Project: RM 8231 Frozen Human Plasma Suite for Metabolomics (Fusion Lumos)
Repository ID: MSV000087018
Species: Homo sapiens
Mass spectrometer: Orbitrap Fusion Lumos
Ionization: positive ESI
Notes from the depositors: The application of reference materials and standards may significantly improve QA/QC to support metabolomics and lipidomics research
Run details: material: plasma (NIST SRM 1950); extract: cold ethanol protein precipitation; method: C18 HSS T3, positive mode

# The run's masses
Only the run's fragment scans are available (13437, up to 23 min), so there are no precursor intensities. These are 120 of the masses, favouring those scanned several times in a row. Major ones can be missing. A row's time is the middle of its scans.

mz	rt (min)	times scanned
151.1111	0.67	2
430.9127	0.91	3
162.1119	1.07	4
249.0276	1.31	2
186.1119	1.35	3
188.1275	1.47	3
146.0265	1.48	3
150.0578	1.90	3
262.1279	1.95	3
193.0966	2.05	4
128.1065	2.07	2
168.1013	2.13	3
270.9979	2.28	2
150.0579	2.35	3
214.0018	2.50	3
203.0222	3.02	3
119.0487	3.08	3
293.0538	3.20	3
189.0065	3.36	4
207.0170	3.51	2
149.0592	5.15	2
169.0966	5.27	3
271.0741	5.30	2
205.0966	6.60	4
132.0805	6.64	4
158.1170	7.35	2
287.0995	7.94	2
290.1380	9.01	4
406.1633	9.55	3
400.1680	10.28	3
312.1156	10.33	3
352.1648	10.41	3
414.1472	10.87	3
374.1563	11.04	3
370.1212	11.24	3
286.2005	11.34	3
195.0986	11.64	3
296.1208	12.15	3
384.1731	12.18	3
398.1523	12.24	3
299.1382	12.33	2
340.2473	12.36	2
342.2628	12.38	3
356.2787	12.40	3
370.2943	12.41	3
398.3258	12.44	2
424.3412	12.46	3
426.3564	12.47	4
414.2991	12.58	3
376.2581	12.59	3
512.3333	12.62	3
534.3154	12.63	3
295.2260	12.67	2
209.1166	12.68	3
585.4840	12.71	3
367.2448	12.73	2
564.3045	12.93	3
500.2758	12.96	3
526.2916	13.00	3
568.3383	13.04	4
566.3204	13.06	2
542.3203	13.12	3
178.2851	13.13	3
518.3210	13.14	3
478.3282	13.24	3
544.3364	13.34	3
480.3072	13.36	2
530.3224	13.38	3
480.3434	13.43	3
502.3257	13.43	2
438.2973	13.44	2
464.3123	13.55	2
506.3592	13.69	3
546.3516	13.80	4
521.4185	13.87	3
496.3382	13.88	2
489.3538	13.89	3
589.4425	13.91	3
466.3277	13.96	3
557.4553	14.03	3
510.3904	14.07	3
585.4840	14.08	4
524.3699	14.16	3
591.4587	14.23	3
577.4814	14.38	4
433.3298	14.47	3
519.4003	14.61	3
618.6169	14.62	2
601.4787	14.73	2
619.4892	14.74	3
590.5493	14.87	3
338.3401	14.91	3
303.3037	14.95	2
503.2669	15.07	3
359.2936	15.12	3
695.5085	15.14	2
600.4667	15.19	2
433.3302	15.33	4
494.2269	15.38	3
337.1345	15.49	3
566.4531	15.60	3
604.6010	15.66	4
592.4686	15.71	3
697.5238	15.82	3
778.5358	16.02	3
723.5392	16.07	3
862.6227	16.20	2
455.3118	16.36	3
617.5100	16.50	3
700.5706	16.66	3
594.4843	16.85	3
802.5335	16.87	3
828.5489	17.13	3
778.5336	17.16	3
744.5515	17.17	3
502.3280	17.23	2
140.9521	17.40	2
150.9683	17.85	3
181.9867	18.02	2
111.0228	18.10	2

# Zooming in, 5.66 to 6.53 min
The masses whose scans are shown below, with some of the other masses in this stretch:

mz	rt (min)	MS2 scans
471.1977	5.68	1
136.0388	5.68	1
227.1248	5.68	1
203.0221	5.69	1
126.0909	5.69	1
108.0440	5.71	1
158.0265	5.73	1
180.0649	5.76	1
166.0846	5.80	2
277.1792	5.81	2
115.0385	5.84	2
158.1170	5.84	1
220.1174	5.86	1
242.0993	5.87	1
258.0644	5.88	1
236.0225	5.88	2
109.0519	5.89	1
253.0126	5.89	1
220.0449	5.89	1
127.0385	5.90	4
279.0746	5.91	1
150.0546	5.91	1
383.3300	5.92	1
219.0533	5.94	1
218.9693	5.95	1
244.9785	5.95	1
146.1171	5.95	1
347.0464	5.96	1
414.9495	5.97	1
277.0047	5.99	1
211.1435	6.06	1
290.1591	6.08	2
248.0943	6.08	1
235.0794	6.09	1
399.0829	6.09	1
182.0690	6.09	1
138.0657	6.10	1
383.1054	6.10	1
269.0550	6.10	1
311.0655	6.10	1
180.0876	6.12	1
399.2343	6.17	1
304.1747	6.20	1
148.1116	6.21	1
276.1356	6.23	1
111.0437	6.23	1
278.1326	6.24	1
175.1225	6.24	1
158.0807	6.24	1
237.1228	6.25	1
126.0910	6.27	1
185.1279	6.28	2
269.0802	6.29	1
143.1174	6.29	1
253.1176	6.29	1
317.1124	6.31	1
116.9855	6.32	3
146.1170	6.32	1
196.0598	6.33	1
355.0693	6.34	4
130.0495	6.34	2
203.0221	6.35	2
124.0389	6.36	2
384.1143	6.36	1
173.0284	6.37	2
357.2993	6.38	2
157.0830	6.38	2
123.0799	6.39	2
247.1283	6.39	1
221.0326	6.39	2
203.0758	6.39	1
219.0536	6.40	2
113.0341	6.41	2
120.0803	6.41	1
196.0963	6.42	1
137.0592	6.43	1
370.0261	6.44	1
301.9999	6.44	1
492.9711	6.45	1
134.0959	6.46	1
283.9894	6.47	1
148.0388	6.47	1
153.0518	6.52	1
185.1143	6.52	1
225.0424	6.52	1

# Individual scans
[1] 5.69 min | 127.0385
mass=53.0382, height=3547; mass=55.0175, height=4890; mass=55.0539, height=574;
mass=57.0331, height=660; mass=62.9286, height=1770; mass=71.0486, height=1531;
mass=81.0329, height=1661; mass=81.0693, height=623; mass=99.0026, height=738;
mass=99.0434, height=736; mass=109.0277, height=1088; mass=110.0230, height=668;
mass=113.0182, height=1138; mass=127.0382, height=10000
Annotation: Peaks explained: 55.0175 C3H3O+, 53.0382 C4H5+. The ion is C6H7O3+.

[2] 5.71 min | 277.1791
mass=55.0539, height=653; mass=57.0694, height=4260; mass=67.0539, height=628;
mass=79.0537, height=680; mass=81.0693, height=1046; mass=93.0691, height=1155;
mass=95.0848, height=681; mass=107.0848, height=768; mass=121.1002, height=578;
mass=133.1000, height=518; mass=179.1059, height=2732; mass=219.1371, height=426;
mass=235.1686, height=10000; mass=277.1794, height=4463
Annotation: The ion is C17H25O3+.

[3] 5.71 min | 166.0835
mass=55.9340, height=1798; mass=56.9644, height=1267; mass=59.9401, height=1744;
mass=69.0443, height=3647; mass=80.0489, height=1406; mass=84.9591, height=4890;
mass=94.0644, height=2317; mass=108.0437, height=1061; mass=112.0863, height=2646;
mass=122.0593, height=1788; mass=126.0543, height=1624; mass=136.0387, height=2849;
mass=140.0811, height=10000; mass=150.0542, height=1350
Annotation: The ion is C7H13NNaO2+. Another ion of the same compound would help confirm this.

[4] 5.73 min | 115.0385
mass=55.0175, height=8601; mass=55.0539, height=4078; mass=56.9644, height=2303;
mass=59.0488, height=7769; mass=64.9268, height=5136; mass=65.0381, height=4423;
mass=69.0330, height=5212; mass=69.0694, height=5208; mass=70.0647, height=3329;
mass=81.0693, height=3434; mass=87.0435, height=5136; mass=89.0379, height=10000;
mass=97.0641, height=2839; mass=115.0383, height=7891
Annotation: Precursor loses CO to 87.0435, CH2O2 to 69.0330, C2H4O2 to 55.0175. By mass alone: 87.0435 C4H7O2+, 69.0330 C4H5O+, 65.0381 C5H5+, 59.0488 C3H7O+, 55.0175 C3H3O+. Formula: undetermined. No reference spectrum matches.

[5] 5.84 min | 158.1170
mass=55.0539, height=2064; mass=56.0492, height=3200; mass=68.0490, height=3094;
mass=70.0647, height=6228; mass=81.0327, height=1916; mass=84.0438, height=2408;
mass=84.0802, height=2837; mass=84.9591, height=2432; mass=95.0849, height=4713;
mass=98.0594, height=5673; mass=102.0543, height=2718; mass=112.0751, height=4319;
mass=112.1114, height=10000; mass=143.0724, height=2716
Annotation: The ion is C8H16NO2+.
Possible structures for C8H15NO2 [M+H]+ (probability):
  0.36 2-aminooct-5-enoic acid, CCC=CCCC(N)C(=O)O
  0.06 2-amino-6-methylhept-5-enoic acid, CC(C)=CCCC(N)C(=O)O
  0.58 something else

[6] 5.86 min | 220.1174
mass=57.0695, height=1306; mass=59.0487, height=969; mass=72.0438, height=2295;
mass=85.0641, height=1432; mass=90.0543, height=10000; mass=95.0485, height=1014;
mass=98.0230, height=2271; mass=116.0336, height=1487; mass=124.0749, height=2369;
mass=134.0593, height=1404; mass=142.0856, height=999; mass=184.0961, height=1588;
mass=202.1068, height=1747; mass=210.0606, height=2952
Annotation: Fragments: 124.0749 C7H10NO+, 90.0543 C3H8NO2+, 72.0438 C3H6NO+. [M+H]+ of pantothenic acid (C9H17NO5); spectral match. CC(C)(CO)C(O)C(=O)NCCC(=O)O

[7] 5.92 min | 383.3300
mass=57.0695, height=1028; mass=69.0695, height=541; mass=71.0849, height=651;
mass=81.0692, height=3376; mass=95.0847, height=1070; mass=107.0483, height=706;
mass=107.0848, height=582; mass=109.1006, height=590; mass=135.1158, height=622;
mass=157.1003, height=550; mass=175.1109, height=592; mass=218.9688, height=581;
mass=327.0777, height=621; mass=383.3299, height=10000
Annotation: Fragment formulas: 135.1158 C10H15+, 107.0483 C7H7O+, 95.0847 C7H11+, 81.0692 C6H9+, 71.0849 C5H11+, 57.0695 C4H9+. The ion is C27H43O+.

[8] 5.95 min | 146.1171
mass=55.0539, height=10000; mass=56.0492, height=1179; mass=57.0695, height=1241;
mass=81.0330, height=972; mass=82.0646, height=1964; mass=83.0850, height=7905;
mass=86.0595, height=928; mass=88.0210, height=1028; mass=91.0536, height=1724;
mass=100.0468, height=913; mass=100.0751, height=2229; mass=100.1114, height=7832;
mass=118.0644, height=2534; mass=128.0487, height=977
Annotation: Peaks explained: 100.1114 C6H14N+, 83.0850 C6H11+, 55.0539 C4H7+. The ion is C7H16NO2+.

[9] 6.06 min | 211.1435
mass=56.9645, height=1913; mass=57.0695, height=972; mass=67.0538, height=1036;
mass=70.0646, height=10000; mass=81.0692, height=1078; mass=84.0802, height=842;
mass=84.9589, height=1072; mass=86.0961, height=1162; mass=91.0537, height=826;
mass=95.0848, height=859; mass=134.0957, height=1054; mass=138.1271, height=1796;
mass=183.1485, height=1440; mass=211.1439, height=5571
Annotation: Precursor loses CO to 183.1485. [M+H]+ of C11H18N2O2; probably Cyclo(proline-leucine), CC(C)CC1NC(=O)C2CCCN2C1=O or a near isomer.

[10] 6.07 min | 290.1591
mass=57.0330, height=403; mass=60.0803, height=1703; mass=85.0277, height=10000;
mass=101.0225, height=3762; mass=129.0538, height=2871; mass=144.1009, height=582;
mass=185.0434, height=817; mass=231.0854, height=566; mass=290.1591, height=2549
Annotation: Lipid: CAR 6:1;O2 (C13H23NO6, [M+H]+). Only the carbons, unsaturation and extra oxygens of the chain are known.

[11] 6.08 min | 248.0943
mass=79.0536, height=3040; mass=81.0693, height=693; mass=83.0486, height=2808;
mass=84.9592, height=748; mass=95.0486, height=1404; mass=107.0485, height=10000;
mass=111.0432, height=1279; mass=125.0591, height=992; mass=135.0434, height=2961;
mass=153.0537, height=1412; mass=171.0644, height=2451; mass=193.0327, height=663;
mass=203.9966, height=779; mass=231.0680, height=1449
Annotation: The ion is C10H18NO4S+.

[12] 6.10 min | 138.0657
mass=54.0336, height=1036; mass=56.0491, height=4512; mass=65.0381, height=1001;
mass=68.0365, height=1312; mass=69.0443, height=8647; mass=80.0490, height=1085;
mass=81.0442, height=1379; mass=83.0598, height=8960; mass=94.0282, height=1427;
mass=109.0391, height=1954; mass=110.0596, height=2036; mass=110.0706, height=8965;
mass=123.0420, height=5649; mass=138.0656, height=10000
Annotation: The ion is C6H8N3O+. May be an in-source fragment.

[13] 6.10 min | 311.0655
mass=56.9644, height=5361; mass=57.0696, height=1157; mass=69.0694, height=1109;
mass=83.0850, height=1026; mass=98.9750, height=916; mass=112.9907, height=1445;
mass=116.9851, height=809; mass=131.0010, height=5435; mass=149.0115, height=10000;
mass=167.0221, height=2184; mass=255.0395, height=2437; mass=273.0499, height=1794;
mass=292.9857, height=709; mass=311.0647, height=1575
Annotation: Precursor loses C6H10O5 to 149.0115, C6H12O6 to 131.0010. By mass alone: 83.0850 C6H11+, 69.0694 C5H9+, 57.0696 C4H9+. Formula: undetermined. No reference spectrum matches.

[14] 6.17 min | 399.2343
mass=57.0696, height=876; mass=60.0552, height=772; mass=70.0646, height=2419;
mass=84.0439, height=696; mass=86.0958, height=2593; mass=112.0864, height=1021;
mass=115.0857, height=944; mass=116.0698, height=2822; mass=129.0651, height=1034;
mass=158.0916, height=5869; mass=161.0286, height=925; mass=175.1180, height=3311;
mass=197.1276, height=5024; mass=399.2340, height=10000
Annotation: Diagnostic: 86.0958 leucine/isoleucine immonium, 70.0646 pyrrolinium (proline/pyrrolidine immonium). [M+H]+, C17H30N6O5, CCC(C)C(NC(=O)C1CCC(=O)N1)C(=O)NC(CCCN=C(N)N)C(=O)O, Pyroglutamylisoleucylarginine [level 2] Stereochemistry is not determined.

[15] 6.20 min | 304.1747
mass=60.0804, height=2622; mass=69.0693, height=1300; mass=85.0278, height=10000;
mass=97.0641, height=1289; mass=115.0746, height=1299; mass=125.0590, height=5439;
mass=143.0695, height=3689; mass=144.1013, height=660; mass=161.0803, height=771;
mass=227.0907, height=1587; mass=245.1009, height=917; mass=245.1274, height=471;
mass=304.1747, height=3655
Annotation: Lipid: CAR 7:1;O2 (C14H25NO6, [M+H]+).

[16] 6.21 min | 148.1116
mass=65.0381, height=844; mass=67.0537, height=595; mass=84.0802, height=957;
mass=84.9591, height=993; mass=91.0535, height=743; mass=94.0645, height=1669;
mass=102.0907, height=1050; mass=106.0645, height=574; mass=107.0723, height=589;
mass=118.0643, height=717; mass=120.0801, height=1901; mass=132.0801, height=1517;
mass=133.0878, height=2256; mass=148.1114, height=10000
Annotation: The ion is C10H14N+.

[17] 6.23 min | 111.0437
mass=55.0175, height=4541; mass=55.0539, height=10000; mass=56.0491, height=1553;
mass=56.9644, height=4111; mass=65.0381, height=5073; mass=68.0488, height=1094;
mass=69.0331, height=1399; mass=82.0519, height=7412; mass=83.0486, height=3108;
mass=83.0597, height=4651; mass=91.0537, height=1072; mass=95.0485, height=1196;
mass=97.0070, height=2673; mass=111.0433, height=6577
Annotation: Peaks explained: 65.0381 C5H5+, 55.0539 C4H7+, 55.0175 C3H3O+. The ion is C6H7O2+. May be an in-source fragment.

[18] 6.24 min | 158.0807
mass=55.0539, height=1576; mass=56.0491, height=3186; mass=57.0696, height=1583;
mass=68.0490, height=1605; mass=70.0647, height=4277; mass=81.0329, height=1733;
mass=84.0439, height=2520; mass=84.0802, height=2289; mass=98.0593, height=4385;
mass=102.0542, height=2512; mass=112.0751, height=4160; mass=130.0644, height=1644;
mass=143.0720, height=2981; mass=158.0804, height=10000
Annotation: Peaks explained: 112.0751 C6H10NO+, 98.0593 C5H8NO+, 70.0647 C4H8N+. The ion is C7H12NO3+.
Possible structures for C7H13NO4 [M+H-H2O]+ (probability):
  0.15 Calistegin B2, OC1C2CCC(O)(N2)C(O)C1O
  0.85 something else

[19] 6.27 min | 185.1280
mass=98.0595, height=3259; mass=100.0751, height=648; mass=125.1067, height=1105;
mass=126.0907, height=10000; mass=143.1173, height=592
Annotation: The ion is C9H17N2O2+. Likely class: Pyrrolidines.

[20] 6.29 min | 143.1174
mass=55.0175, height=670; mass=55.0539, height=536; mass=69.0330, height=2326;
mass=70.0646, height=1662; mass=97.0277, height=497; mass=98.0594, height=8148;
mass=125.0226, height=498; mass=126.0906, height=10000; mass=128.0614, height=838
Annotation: The ion is C7H15N2O+.

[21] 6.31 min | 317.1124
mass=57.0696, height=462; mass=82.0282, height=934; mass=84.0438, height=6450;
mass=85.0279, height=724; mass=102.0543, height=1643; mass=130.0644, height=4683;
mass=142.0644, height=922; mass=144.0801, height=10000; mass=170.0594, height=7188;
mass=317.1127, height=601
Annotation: The ion is C16H17N2O5+.

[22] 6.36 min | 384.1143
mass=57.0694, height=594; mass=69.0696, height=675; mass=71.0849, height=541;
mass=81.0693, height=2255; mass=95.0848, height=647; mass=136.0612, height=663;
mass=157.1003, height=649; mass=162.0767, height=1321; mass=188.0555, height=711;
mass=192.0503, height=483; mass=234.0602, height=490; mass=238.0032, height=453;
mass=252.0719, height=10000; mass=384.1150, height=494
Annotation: Formula C14H17N5O8, ion [M+H]+. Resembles S-N6-succinyladenosine (OC1C(O)C(CO)OC1n1cnc2c(NC(CC(=O)O)C(=O)O)ncnc21) but not peak for peak; possibly an isomer.

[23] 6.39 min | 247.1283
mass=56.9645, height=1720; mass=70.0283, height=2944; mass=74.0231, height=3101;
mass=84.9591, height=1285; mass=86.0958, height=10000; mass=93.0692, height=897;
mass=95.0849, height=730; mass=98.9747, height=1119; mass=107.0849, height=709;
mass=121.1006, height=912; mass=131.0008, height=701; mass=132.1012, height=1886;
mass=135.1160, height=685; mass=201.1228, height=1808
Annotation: Assigned ions: 86.0958 C5H12N+, 74.0231 C2H4NO2+. Ion C10H19N2O5+, likely [M+H]+ of C10H18N2O5; structure open.
Possible structures for C10H18N2O5 [M+H]+ (probability):
  0.44 beta-Aspartylleucine, CC(C)CC(NC(=O)CC(N)C(=O)O)C(=O)O
  0.06 beta-Asp-Ile, CCC(C)C(NC(=O)CC(N)C(=O)O)C(=O)O
  0.04 Asp-Ile, CCC(C)C(NC(=O)C(N)CC(=O)O)C(=O)O
  0.03 Leu-Asp, CC(C)CC(N)C(=O)NC(CC(=O)O)C(=O)O
  0.43 something else

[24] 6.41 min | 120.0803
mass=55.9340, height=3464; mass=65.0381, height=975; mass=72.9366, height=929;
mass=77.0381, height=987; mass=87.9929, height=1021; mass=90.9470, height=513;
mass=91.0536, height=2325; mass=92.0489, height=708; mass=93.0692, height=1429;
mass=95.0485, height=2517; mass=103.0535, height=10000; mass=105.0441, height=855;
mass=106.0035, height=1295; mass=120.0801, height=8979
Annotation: Assigned product ions: 103.0535 C8H7+, 93.0692 C7H9+, 91.0536 C7H7+. The ion is C8H10N+.

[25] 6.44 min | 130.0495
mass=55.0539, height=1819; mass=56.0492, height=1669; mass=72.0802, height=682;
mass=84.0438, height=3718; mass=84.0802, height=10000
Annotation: Precursor loses CH2O2 to 84.0438, C2H2O3 to 56.0492. Ion C5H8NO3+, likely [M+H]+ of C5H7NO3; structure open. Some main peaks are unassigned, so the spectrum may be mixed.

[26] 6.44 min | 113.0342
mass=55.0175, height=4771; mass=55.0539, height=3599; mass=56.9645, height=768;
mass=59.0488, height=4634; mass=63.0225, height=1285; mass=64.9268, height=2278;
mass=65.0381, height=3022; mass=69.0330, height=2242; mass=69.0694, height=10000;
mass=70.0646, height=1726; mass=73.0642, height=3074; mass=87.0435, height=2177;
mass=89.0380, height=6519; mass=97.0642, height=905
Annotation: The ion is C4H5N2O2+. A better scan would help confirm this. Some main peaks are unassigned, so the spectrum may be mixed.

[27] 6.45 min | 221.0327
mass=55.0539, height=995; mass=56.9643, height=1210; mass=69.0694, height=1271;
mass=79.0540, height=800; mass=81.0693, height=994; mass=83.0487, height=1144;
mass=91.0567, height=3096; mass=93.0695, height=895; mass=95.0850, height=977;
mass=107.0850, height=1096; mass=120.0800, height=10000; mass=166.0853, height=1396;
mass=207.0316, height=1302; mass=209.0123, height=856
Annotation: Reads as calcium adduct ion (CaC6H13O6+). A better scan would help confirm this.

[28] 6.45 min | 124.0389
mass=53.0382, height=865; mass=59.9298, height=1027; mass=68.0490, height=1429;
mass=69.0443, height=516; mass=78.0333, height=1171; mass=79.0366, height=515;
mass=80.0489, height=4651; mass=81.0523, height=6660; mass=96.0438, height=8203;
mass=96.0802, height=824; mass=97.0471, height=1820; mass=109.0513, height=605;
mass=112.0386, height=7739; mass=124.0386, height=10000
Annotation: Precursor loses CO to 96.0438, CO2 to 80.0489, CH2O2 to 78.0333. Ion C6H6NO2+, likely [M+H]+ of C6H5NO2; structure open.

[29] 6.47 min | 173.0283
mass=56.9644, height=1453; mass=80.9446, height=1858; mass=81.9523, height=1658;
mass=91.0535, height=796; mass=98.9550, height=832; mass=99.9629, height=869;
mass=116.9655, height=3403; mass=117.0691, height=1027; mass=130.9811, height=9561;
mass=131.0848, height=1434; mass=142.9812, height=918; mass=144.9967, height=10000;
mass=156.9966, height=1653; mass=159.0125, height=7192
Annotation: Reads as inorganic or metal-containing ion. A better scan would help confirm this.

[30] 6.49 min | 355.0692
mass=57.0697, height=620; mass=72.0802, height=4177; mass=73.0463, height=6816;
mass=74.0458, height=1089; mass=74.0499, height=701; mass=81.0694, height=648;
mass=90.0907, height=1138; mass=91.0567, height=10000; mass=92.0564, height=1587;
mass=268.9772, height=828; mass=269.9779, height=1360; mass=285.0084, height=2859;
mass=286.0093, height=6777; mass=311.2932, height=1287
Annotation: Reads as metal adduct ion. A better scan would help confirm this.

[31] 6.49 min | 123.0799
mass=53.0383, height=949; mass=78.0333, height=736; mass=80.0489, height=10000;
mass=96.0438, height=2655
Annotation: Ion formula probably C8H11O+. This spectrum alone may not be enough to confirm it. Some main peaks are unassigned, so the spectrum may be mixed.

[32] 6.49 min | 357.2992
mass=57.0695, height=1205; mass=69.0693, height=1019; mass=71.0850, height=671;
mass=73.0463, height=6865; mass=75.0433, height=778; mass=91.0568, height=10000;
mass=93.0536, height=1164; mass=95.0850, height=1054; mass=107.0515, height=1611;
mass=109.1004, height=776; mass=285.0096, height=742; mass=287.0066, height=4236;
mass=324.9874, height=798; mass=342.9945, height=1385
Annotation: Assigned ions: 95.0850 C7H11+, 93.0536 C3H9O3+, 57.0695 C4H9+. Ion formula probably C21H41O4+. Some main peaks are unassigned, so the spectrum may be mixed.

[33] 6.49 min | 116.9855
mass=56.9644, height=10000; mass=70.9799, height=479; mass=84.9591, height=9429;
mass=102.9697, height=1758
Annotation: Reads as inorganic or metal-containing ion.

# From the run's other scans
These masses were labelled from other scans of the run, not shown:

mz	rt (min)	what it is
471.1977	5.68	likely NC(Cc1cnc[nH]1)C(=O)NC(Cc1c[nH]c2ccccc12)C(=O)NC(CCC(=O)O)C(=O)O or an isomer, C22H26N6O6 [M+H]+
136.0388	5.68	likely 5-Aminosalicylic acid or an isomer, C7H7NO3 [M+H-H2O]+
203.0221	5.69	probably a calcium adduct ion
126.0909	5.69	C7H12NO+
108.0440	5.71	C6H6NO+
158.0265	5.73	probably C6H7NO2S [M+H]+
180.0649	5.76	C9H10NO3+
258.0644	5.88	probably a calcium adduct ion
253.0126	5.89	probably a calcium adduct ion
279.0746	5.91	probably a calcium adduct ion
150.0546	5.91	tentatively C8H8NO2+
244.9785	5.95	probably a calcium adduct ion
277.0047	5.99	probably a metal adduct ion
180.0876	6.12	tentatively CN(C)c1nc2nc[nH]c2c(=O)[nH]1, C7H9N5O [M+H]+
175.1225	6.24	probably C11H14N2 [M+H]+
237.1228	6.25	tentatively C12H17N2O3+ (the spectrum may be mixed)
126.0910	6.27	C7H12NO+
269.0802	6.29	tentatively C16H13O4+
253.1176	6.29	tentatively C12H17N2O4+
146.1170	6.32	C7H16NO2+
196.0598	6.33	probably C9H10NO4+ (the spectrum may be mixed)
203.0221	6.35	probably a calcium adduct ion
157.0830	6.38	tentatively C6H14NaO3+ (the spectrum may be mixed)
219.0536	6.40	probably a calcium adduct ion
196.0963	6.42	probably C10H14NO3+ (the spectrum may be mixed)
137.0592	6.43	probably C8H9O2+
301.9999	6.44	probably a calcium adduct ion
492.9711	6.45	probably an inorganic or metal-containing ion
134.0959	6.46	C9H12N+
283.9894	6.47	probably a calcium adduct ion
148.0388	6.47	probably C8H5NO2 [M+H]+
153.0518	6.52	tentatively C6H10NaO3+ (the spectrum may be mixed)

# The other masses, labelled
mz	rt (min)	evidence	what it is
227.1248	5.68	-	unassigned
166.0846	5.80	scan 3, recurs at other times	probably C7H13NNaO2+ (perhaps background, or a peak's tail)
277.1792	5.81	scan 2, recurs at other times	C17H25O3+ (perhaps background, or a peak's tail)
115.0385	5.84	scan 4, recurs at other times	unassigned (perhaps background, or a peak's tail)
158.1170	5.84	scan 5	C8H16NO2+
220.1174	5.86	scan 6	putatively pantothenic acid, C9H17NO5 [M+H]+
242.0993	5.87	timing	probably [M+Na]+ of the molecule that gives 220.1174 (putatively pantothenic acid)
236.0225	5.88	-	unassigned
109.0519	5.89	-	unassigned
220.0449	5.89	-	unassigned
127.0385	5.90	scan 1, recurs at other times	C6H7O3+ (perhaps background, or a peak's tail)
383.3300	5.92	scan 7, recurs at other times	C27H43O+ (perhaps background, or a peak's tail)
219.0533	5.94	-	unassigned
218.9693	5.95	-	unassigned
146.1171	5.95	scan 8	C7H16NO2+
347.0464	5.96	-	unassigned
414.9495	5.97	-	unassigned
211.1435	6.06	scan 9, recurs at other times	likely Cyclo(proline-leucine) or an isomer, C11H18N2O2 [M+H]+ (perhaps background, or a peak's tail)
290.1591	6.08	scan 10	CAR 6:1;O2, C13H23NO6 [M+H]+
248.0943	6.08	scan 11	C10H18NO4S+
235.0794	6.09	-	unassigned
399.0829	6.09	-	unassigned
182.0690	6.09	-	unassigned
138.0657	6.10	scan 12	C6H8N3O+
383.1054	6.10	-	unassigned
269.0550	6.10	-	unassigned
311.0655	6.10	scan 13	unassigned
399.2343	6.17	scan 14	putatively Pyroglutamylisoleucylarginine or an isomer, C17H30N6O5 [M+H]+
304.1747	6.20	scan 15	CAR 7:1;O2, C14H25NO6 [M+H]+
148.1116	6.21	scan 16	C10H14N+
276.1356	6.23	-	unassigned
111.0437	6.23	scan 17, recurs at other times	C6H7O2+ (perhaps background, or a peak's tail)
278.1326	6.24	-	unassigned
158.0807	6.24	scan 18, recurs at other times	C7H12NO3+ (perhaps background, or a peak's tail)
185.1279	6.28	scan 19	C9H17N2O2+
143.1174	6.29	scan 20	C7H15N2O+
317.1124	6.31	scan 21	C16H17N2O5+
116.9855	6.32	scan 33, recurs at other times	probably an inorganic or metal-containing ion (perhaps background, or a peak's tail)
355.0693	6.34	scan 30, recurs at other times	probably a metal adduct ion (perhaps background, or a peak's tail)
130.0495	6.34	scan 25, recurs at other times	probably C5H7NO3 [M+H]+ (the spectrum may be mixed) (perhaps background, or a peak's tail)
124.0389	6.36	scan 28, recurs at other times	probably C6H5NO2 [M+H]+ (perhaps background, or a peak's tail)
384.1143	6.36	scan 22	tentatively S-N6-succinyladenosine or an isomer, C14H17N5O8 [M+H]+
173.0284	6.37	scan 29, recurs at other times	probably an inorganic or metal-containing ion (perhaps background, or a peak's tail)
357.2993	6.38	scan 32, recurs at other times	tentatively C21H41O4+ (the spectrum may be mixed) (perhaps background, or a peak's tail)
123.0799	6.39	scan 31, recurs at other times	tentatively C8H11O+ (the spectrum may be mixed) (perhaps background, or a peak's tail)
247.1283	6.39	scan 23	probably C10H18N2O5 [M+H]+
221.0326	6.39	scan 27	probably a calcium adduct ion
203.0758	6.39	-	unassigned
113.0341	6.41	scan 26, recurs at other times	probably C4H5N2O2+ (the spectrum may be mixed) (perhaps background, or a peak's tail)
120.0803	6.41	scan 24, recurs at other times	C8H10N+ (perhaps background, or a peak's tail)
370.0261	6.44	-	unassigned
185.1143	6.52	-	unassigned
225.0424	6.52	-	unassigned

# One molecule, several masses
- At 5.86 min, 2 masses probably come from one molecule, putatively pantothenic acid (C9H17NO5): 220.1174 [M+H]+ and 242.0993 [M+Na]+.